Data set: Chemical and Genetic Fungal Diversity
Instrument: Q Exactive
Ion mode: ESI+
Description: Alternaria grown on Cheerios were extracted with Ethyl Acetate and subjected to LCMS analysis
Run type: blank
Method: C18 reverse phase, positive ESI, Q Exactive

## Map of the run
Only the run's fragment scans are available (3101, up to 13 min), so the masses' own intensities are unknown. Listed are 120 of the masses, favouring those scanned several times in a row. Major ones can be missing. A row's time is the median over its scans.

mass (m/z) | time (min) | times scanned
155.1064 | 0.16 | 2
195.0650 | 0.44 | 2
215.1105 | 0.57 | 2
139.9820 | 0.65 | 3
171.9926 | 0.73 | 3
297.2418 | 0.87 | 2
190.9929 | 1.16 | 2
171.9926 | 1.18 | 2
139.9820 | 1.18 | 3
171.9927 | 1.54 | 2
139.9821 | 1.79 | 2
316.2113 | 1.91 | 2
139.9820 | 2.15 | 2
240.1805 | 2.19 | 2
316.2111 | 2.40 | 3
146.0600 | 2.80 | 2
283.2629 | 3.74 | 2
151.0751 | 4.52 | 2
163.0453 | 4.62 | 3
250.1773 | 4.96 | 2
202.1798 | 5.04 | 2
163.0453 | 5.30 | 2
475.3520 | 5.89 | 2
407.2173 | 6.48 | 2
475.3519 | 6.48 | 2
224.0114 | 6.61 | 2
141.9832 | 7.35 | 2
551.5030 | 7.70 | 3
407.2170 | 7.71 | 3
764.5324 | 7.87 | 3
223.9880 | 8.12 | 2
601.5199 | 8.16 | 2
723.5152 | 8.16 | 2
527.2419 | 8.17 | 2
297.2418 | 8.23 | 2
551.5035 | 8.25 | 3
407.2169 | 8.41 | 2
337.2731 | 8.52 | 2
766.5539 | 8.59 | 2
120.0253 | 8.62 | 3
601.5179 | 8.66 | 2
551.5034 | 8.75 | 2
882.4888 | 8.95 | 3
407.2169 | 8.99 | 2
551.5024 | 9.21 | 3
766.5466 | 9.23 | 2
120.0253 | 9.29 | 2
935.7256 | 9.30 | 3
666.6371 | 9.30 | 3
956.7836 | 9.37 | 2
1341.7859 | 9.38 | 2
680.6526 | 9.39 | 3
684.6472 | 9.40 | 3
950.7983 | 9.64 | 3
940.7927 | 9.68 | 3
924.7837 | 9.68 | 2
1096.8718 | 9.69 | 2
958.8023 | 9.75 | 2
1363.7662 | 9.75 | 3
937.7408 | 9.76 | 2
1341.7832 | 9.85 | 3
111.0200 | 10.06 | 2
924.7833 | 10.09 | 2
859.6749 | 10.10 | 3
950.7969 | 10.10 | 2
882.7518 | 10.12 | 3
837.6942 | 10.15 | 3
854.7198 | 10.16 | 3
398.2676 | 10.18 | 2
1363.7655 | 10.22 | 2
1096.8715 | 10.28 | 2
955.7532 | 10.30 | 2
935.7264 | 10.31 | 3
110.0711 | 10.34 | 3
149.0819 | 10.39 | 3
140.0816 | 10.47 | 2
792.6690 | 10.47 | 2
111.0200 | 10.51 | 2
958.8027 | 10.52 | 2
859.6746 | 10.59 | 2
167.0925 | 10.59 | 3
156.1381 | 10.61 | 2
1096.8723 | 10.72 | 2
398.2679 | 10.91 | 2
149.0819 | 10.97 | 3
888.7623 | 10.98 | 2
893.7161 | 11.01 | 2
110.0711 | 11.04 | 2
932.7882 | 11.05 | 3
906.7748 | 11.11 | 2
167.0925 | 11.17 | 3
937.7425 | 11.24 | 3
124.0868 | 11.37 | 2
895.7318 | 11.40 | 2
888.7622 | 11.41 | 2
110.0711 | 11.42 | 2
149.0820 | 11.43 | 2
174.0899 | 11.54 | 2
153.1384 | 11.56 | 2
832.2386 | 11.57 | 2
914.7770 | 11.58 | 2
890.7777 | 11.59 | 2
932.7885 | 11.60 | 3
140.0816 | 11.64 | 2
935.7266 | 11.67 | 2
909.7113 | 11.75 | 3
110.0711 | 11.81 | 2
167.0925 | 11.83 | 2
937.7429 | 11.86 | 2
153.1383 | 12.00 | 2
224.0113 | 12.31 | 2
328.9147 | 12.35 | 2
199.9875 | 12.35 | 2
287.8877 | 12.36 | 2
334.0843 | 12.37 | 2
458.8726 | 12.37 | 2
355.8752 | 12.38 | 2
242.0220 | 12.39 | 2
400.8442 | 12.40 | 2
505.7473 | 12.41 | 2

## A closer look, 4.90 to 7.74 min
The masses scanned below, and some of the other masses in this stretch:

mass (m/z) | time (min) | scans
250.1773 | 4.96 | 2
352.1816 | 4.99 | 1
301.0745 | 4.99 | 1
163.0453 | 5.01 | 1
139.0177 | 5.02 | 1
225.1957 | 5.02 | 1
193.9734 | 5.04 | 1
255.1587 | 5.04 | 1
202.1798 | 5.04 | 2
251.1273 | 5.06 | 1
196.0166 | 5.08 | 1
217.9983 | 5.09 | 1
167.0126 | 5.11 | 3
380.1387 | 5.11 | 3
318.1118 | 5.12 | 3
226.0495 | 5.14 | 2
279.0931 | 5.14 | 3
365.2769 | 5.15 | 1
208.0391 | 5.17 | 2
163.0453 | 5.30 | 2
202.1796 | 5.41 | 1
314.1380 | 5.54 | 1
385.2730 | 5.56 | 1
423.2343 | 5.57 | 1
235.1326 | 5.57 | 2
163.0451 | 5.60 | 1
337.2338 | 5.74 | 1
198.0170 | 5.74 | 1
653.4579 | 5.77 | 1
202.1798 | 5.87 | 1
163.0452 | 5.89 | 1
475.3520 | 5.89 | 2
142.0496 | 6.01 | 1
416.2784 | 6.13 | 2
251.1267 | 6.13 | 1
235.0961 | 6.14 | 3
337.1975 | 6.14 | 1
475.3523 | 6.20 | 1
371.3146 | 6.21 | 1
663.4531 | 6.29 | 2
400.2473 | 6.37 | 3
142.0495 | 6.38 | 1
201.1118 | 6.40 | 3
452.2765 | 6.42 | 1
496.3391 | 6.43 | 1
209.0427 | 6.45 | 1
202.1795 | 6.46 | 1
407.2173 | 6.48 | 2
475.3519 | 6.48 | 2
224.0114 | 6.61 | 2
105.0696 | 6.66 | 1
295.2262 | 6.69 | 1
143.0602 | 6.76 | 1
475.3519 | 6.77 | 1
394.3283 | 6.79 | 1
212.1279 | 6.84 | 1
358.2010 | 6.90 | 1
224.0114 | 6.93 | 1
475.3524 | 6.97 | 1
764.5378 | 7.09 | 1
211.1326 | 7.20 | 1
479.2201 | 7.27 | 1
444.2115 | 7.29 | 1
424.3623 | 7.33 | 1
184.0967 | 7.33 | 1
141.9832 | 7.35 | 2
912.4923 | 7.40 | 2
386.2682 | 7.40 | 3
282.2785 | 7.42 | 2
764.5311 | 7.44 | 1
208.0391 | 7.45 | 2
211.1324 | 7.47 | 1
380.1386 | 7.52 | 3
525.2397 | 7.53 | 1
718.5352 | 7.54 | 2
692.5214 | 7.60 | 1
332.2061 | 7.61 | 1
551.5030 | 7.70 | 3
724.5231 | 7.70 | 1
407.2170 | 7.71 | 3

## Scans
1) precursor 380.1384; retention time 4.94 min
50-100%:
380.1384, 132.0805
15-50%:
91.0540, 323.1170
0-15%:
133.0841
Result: Composition C24H18N3O2+; not identified further.
Fragment ions: 380.1384 = C24H18N3O2+ (precursor) | 323.1170 = C22H15N2O+ loss of C2H3NO | 132.0805 = C9H10N+ | 91.0540 = C7H7+

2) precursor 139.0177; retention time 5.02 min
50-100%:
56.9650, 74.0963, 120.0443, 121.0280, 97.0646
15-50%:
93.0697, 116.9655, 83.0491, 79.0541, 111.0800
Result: Likely calcium adduct ion: CaC4H7N2O+. This scan alone may not settle the call.

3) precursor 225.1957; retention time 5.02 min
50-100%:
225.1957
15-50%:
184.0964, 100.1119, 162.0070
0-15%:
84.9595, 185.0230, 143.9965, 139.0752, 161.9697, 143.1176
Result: Best ion formula, uncertain: C13H25N2O+.

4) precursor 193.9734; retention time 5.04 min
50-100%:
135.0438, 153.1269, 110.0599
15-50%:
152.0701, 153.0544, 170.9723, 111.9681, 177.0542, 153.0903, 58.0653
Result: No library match. No confident formula.

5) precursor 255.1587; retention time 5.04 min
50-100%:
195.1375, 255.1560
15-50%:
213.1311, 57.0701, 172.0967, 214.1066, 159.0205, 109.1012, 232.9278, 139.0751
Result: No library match. No confident formula. Mass differences fit C2H4O2 to 195.1375, C6H10O4 to 109.1012. Low-mass fragments fit 139.0751 C8H11O2+, 109.1012 C8H13+, 57.0701 C4H9+.

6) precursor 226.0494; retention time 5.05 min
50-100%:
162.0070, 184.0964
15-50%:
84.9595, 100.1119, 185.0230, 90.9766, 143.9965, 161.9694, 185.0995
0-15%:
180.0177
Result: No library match. No confident formula.

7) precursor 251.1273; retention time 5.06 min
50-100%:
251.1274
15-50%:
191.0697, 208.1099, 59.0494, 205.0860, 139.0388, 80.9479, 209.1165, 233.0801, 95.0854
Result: Likely formula C14H18O4 ([M+H]+, ion C14H19O4+).
Fragment ions: 251.1274 = C14H19O4+ (precursor) | 209.1165 = C12H17O3+ loss of C2H2O | 208.1099 = C12H16O3+• | 205.0860 = C12H13O3+ loss of C2H6O | 191.0697 = C11H11O3+ loss of C3H8O | 139.0388 = C7H7O3+ loss of C7H12O | 95.0854 = C7H11+ loss of C7H8O4 | 59.0494 = C3H7O+ loss of C11H12O3

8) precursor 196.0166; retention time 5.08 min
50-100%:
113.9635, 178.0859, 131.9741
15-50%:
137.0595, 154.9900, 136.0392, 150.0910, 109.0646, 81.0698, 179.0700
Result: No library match. No confident formula.

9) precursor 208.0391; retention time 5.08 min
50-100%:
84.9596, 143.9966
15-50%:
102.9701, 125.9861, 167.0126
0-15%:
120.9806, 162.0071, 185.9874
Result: Likely calcium adduct ion: CaC7H10N3O2+.

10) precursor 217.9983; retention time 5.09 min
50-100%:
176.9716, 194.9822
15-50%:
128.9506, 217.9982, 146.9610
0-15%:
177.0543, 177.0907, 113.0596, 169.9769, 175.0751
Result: Likely inorganic or metal-containing ion.

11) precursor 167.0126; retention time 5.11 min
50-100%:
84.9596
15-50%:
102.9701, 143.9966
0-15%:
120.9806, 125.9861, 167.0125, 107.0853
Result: Likely inorganic or metal-containing ion.

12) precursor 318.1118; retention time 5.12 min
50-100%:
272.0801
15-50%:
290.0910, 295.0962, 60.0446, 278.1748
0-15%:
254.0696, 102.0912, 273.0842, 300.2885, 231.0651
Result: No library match. No confident formula. Low-mass fragments fit 102.0912 C5H12NO+, 60.0446 C2H6NO+.

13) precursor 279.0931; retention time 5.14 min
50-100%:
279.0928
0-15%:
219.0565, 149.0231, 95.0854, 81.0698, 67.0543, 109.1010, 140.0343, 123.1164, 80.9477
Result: Best ion formula, uncertain: C18H16OP+.

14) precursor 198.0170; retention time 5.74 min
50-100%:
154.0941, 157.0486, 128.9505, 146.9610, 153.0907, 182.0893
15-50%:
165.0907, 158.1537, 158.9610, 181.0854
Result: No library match. No confident formula.

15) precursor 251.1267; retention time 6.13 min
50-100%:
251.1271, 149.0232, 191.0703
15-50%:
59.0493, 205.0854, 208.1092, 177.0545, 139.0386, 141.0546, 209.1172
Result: Likely formula C14H18O4 ([M+H]+, ion C14H19O4+).
Fragment ions: 251.1271 = C14H19O4+ (precursor) | 209.1172 = C12H17O3+ loss of C2H2O | 208.1092 = C12H16O3+• | 205.0854 = C12H13O3+ loss of C2H6O | 191.0703 = C11H11O3+ loss of C3H8O | 177.0545 = C10H9O3+ loss of C4H10O | 149.0232 = C8H5O3+ loss of C6H14O | 141.0546 = C7H9O3+ loss of C7H10O | 139.0386 = C7H7O3+ loss of C7H12O | 59.0493 = C3H7O+ loss of C11H12O3

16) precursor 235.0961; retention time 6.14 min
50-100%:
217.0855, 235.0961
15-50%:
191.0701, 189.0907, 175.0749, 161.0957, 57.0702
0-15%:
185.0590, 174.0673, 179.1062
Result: Likely formula C13H14O4 ([M+H]+, ion C13H15O4+).
Fragment ions: 235.0961 = C13H15O4+ (precursor) | 217.0855 = C13H13O3+ loss of H2O | 191.0701 = C11H11O3+ loss of C2H4O | 189.0907 = C12H13O2+ loss of CH2O2 | 185.0590 = C12H9O2+ | 179.1062 = C11H15O2+ loss of C2O2 | 175.0749 = C11H11O2+ loss of C2H4O2 | 174.0673 = C11H10O2+• | 161.0957 = C11H13O+ loss of C2H2O3 | 57.0702 = C4H9+ loss of C9H6O4

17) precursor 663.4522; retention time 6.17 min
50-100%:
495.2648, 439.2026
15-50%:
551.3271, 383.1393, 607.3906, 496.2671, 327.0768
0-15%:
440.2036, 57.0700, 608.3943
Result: [M+H]+, C42H63O4P, CC(C)(C)c1ccc(OP(=O)(Oc2ccc(C(C)(C)C)cc2C(C)(C)C)Oc2ccc(C(C)(C)C)cc2C(C)(C)C)c(C(C)(C)C)c1, Tris(2,4-di-tert-butylphenyl)phosphate [level 2] Regioisomers cannot be ruled out by MS2.
Fragment ions: 607.3906 = C38H56O4P+ loss of C4H8 | 551.3271 = C34H48O4P+ loss of C8H16 | 495.2648 = C30H40O4P+ loss of C12H24 | 439.2026 = C26H32O4P+ | 383.1393 = C22H24O4P+ | 327.0768 = C18H16O4P+

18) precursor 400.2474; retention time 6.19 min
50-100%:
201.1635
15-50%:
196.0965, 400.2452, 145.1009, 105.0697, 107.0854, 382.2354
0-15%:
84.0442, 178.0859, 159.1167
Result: Tentative: Altersetin (C24H33NO4, [M+H]+), CC=CC=CC1C=CC2CC(C)CCC2C1(C)C(O)=C1C(=O)C(C(C)O)N=C1O, or a close isomer. The spectrum does not separate it from CC=CC=CC1C=CC2CC(C)CCC2C1(C)C(=O)c1c(O)[nH]c(C(C)O)c1O.
Fragment ions: 400.2452 = C24H34NO4+ (precursor) | 201.1635 = C15H21+ loss of C9H13NO4 | 196.0965 = C10H14NO3+ | 178.0859 = C10H12NO2+ | 159.1167 = C12H15+ | 145.1009 = C11H13+ | 107.0854 = C8H11+ | 105.0697 = C8H9+ | 84.0442 = C4H6NO+

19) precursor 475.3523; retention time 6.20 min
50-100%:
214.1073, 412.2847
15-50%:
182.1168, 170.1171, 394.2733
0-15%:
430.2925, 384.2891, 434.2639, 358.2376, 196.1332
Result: Level 4: C28H46N2O4 | [M+H]+.
Fragment ions: 412.2847 = C26H38NO3+ | 394.2733 = C26H36NO2+ | 384.2891 = C25H38NO2+ loss of C3H9NO2 | 358.2376 = C22H32NO3+ loss of C6H15NO | 214.1073 = C10H16NO4+ | 196.1332 = C11H18NO2+ | 182.1168 = C10H16NO2+ | 170.1171 = C9H16NO2+

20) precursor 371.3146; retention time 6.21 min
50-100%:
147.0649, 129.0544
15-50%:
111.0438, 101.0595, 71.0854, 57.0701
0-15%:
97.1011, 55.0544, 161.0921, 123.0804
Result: Level 3: C22H42O4 | [M+H]+ | Di(2-ethylhexyl) adipate or isomer | CCCCC(CC)COC(=O)CCCCC(=O)OCC(CC)CCCC.
Fragment ions: 147.0649 = C6H11O4+ | 129.0544 = C6H9O3+ | 111.0438 = C6H7O2+ | 101.0595 = C5H9O2+ | 71.0854 = C5H11+ | 57.0701 = C4H9+ | 55.0544 = C4H7+

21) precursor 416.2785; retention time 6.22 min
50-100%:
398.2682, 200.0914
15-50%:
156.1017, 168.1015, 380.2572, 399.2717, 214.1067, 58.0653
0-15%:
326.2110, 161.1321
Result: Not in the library, but it fragments like a known compound (CCC(C)c1c(O)c(C(=O)C2C3C(C)CC(C)CC3C=CC2C2(C)OC2C)c(O)n1C) offset by -14.0157 = -CH2. Likely C25H37NO4, observed as [M+H]+. Reads as one CH2 fewer (demethylated form or lower homolog). Treat the relationship as a lead only.
Fragment ions: 398.2682 = C25H36NO3+ loss of H2O | 380.2572 = C25H34NO2+ loss of 2 H2O | 326.2110 = C21H28NO2+ loss of C4H10O2 | 214.1067 = C10H16NO4+ | 200.0914 = C9H14NO4+ | 168.1015 = C9H14NO2+ | 161.1321 = C12H17+ | 156.1017 = C8H14NO2+

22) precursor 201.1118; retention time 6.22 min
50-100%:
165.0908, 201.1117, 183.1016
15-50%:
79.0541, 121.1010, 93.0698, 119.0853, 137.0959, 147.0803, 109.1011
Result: Composition C10H17O4+; not identified further.
Fragment ions: 201.1117 = C10H17O4+ (precursor) | 183.1016 = C10H15O3+ loss of H2O | 165.0908 = C10H13O2+ loss of 2 H2O | 147.0803 = C10H11O+ loss of 3 H2O | 137.0959 = C9H13O+ loss of CH2O2 + H2O | 121.1010 = C9H13+ loss of CH4O4 | 119.0853 = C9H11+ | 109.1011 = C8H13+ loss of C2H4O4 | 93.0698 = C7H9+ loss of C3H8O4 | 79.0541 = C6H7+ loss of C4H10O4

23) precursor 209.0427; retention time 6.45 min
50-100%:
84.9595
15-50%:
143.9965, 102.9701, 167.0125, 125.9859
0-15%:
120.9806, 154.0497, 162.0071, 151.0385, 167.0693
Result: Likely inorganic or metal-containing ion.

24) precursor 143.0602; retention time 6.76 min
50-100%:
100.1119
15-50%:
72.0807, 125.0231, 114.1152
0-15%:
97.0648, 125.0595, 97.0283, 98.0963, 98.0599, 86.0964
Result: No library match. No confident formula.

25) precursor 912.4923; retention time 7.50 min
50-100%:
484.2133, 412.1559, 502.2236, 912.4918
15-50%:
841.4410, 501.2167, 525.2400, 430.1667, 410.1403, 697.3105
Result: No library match. No confident formula.

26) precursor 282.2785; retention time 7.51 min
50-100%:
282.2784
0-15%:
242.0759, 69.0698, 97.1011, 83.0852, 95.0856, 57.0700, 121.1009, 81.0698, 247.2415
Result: Composition C18H36NO+; not identified further. Likely class: Fatty Acyls.
Fragment ions: 282.2784 = C18H36NO+ (precursor) | 247.2415 = C18H31+ loss of H2O + NH3 | 121.1009 = C9H13+ | 97.1011 = C7H13+ loss of C11H23NO | 95.0856 = C7H11+ loss of C11H25NO | 83.0852 = C6H11+ loss of C12H25NO | 81.0698 = C6H9+ | 69.0698 = C5H9+ | 57.0700 = C4H9+

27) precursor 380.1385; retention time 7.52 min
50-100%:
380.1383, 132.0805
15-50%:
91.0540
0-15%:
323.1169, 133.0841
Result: [M+H]+ of C24H17N3O2, probably Benzomalvin B, CN1C(=O)c2ccccc2-n2c(nc3ccccc3c2=O)C1=Cc1ccccc1. Likely class: Pyrimidodiazepines.
Fragment ions: 380.1383 = C24H18N3O2+ (precursor) | 323.1169 = C22H15N2O+ loss of C2H3NO | 132.0805 = C9H10N+ | 91.0540 = C7H7+ benzyl/tropylium
Chance of each structure for C24H17N3O2 [M+H]+: Benzomalvin B, CN1C(=O)c2ccccc2-n2c(nc3ccccc3c2=O)C1=Cc1ccccc1 0.73 | not listed 0.27

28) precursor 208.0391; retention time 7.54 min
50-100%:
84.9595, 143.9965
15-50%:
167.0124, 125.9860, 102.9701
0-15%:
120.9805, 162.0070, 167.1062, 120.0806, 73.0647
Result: Likely calcium adduct ion: CaC7H10N3O2+. This scan alone may not settle the call.

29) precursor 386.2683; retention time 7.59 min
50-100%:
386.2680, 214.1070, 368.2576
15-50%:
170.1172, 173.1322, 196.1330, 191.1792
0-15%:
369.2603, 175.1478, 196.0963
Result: Likely formula C24H35NO3 ([M+H]+, ion C24H36NO3+).
Fragment ions: 386.2680 = C24H36NO3+ (precursor) | 368.2576 = C24H34NO2+ loss of H2O | 196.1330 = C11H18NO2+ loss of C13H18O | 196.0963 = C10H14NO3+ loss of C14H22 | 191.1792 = C14H23+ loss of C10H13NO3 | 175.1478 = C13H19+ | 173.1322 = C13H17+ | 170.1172 = C9H16NO2+

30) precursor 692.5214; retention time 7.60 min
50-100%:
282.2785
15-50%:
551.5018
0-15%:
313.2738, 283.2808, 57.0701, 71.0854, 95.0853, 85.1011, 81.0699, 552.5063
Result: Probably PE 32:0, C37H74NO8P, as [M+H]+.
Fragment ions: 551.5018 = C35H67O4+ loss of C2H8NO4P | 313.2738 = C19H37O3+ | 282.2785 = C18H36NO+ | 95.0853 = C7H11+ | 85.1011 = C6H13+ | 81.0699 = C6H9+ | 71.0854 = C5H11+ | 57.0701 = C4H9+

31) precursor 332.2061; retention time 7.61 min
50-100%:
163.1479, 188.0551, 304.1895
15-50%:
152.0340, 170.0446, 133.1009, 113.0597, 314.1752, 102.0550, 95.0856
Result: Best ion formula, uncertain: C16H30NO6+. This spectrum alone may not be enough to confirm it.
Fragment ions: 188.0551 = C7H10NO5+ loss of C9H20O | 170.0446 = C7H8NO4+ | 163.1479 = C12H19+ loss of C4H11NO6 | 152.0340 = C7H6NO3+ | 133.1009 = C10H13+ | 113.0597 = C6H9O2+ | 95.0856 = C7H11+

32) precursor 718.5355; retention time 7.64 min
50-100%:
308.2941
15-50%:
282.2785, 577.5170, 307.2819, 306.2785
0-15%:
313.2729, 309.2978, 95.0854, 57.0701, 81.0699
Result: Likely formula C39H76NO8P ([M+H]+, ion C39H77NO8P+). Likely class: Glycerophospholipids.
Fragment ions: 577.5170 = C37H69O4+ loss of C2H8NO4P | 313.2729 = C19H37O3+ | 308.2941 = C20H38NO+ | 306.2785 = C20H36NO+ | 282.2785 = C18H36NO+ | 95.0854 = C7H11+ | 81.0699 = C6H9+ | 57.0701 = C4H9+

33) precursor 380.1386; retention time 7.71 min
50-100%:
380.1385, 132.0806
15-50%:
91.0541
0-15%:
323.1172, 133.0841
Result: [M+H]+ of C24H17N3O2, probably Benzomalvin B, CN1C(=O)c2ccccc2-n2c(nc3ccccc3c2=O)C1=Cc1ccccc1. Likely class: Pyrimidodiazepines.
Fragment ions: 380.1385 = C24H18N3O2+ (precursor) | 323.1172 = C22H15N2O+ loss of C2H3NO | 132.0806 = C9H10N+ | 91.0541 = C7H7+ benzyl/tropylium
Chance of each structure for C24H17N3O2 [M+H]+: Benzomalvin B, CN1C(=O)c2ccccc2-n2c(nc3ccccc3c2=O)C1=Cc1ccccc1 0.73 | not listed 0.27

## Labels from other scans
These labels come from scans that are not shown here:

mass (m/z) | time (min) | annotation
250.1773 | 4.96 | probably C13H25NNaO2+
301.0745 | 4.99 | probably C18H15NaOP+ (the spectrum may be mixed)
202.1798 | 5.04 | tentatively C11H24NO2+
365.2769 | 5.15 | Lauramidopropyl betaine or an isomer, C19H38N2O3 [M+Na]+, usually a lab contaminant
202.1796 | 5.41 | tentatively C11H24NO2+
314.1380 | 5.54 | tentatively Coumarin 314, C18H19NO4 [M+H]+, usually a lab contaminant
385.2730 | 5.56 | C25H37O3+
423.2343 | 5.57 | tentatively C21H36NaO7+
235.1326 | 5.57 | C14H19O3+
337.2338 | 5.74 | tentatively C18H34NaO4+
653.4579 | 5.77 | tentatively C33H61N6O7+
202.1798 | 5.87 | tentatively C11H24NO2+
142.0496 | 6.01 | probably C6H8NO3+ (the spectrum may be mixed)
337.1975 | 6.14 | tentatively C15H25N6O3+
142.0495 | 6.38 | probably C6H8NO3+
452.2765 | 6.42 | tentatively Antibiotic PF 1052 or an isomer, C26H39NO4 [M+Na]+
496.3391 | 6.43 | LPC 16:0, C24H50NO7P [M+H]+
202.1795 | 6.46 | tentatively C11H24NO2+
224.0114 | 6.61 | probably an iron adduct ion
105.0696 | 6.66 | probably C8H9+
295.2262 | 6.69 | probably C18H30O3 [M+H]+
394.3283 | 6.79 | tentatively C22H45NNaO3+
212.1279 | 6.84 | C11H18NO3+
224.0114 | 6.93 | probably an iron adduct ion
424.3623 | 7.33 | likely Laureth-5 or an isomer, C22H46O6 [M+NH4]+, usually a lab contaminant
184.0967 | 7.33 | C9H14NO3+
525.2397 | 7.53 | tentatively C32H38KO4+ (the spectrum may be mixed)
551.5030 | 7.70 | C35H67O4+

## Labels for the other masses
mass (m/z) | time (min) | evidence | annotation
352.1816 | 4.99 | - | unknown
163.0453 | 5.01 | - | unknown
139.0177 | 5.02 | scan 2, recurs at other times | probably a calcium adduct ion (perhaps background, or a peak's tail)
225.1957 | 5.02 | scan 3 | tentatively C13H25N2O+
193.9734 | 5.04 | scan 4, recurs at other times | unknown (perhaps background, or a peak's tail)
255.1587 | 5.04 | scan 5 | unknown
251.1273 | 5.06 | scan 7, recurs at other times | probably C14H18O4 [M+H]+ (perhaps background, or a peak's tail)
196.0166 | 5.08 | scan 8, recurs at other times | unknown (perhaps background, or a peak's tail)
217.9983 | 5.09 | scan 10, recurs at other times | probably an inorganic or metal-containing ion (perhaps background, or a peak's tail)
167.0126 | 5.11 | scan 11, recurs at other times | probably an inorganic or metal-containing ion (perhaps background, or a peak's tail)
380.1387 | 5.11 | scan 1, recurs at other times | C24H18N3O2+ (perhaps background, or a peak's tail)
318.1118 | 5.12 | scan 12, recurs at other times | unknown (perhaps background, or a peak's tail)
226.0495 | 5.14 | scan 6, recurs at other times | unknown (perhaps background, or a peak's tail)
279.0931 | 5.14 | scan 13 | tentatively C18H16OP+
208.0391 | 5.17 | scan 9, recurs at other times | probably a calcium adduct ion (perhaps background, or a peak's tail)
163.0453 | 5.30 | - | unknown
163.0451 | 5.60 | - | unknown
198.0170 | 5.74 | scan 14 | unknown
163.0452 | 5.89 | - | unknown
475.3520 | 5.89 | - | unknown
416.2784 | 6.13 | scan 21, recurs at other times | probably C25H37NO4 [M+H]+ (perhaps background, or a peak's tail)
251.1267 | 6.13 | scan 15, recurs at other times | probably C14H18O4 [M+H]+ (perhaps background, or a peak's tail)
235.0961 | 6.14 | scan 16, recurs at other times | probably C13H14O4 [M+H]+ (perhaps background, or a peak's tail)
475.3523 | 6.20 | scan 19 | probably C28H46N2O4 [M+H]+
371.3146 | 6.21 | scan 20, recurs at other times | tentatively Di(2-ethylhexyl) adipate or an isomer, C22H42O4 [M+H]+, usually a lab contaminant (perhaps background, or a peak's tail)
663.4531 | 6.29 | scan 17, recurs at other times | putatively Tris(2,4-di-tert-butylphenyl)phosphate, C42H63O4P [M+H]+, usually a lab contaminant (perhaps background, or a peak's tail)
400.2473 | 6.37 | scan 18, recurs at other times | tentatively Altersetin or an isomer, C24H33NO4 [M+H]+ (perhaps background, or a peak's tail)
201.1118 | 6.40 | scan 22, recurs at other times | C10H17O4+ (perhaps background, or a peak's tail)
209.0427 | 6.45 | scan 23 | probably an inorganic or metal-containing ion
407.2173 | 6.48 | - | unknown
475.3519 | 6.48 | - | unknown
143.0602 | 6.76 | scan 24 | unknown
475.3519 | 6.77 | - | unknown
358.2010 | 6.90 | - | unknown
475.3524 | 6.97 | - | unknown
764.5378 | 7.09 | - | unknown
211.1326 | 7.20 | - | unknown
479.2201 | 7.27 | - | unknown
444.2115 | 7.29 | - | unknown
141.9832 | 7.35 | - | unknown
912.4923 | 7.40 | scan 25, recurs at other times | unknown (perhaps background, or a peak's tail)
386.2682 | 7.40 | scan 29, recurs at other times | probably C24H35NO3 [M+H]+ (perhaps background, or a peak's tail)
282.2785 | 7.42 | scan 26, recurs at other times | C18H36NO+ (perhaps background, or a peak's tail)
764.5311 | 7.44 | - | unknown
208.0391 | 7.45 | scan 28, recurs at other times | probably a calcium adduct ion (perhaps background, or a peak's tail)
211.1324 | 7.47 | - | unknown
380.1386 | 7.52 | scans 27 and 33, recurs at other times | likely Benzomalvin B, C24H17N3O2 [M+H]+ (perhaps background, or a peak's tail)
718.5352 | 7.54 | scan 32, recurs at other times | probably C39H76NO8P [M+H]+ (perhaps background, or a peak's tail)
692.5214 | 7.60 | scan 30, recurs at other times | likely PE 32:0, C37H74NO8P [M+H]+ (perhaps background, or a peak's tail)
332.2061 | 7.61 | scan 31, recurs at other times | tentatively C16H30NO6+ (perhaps background, or a peak's tail)
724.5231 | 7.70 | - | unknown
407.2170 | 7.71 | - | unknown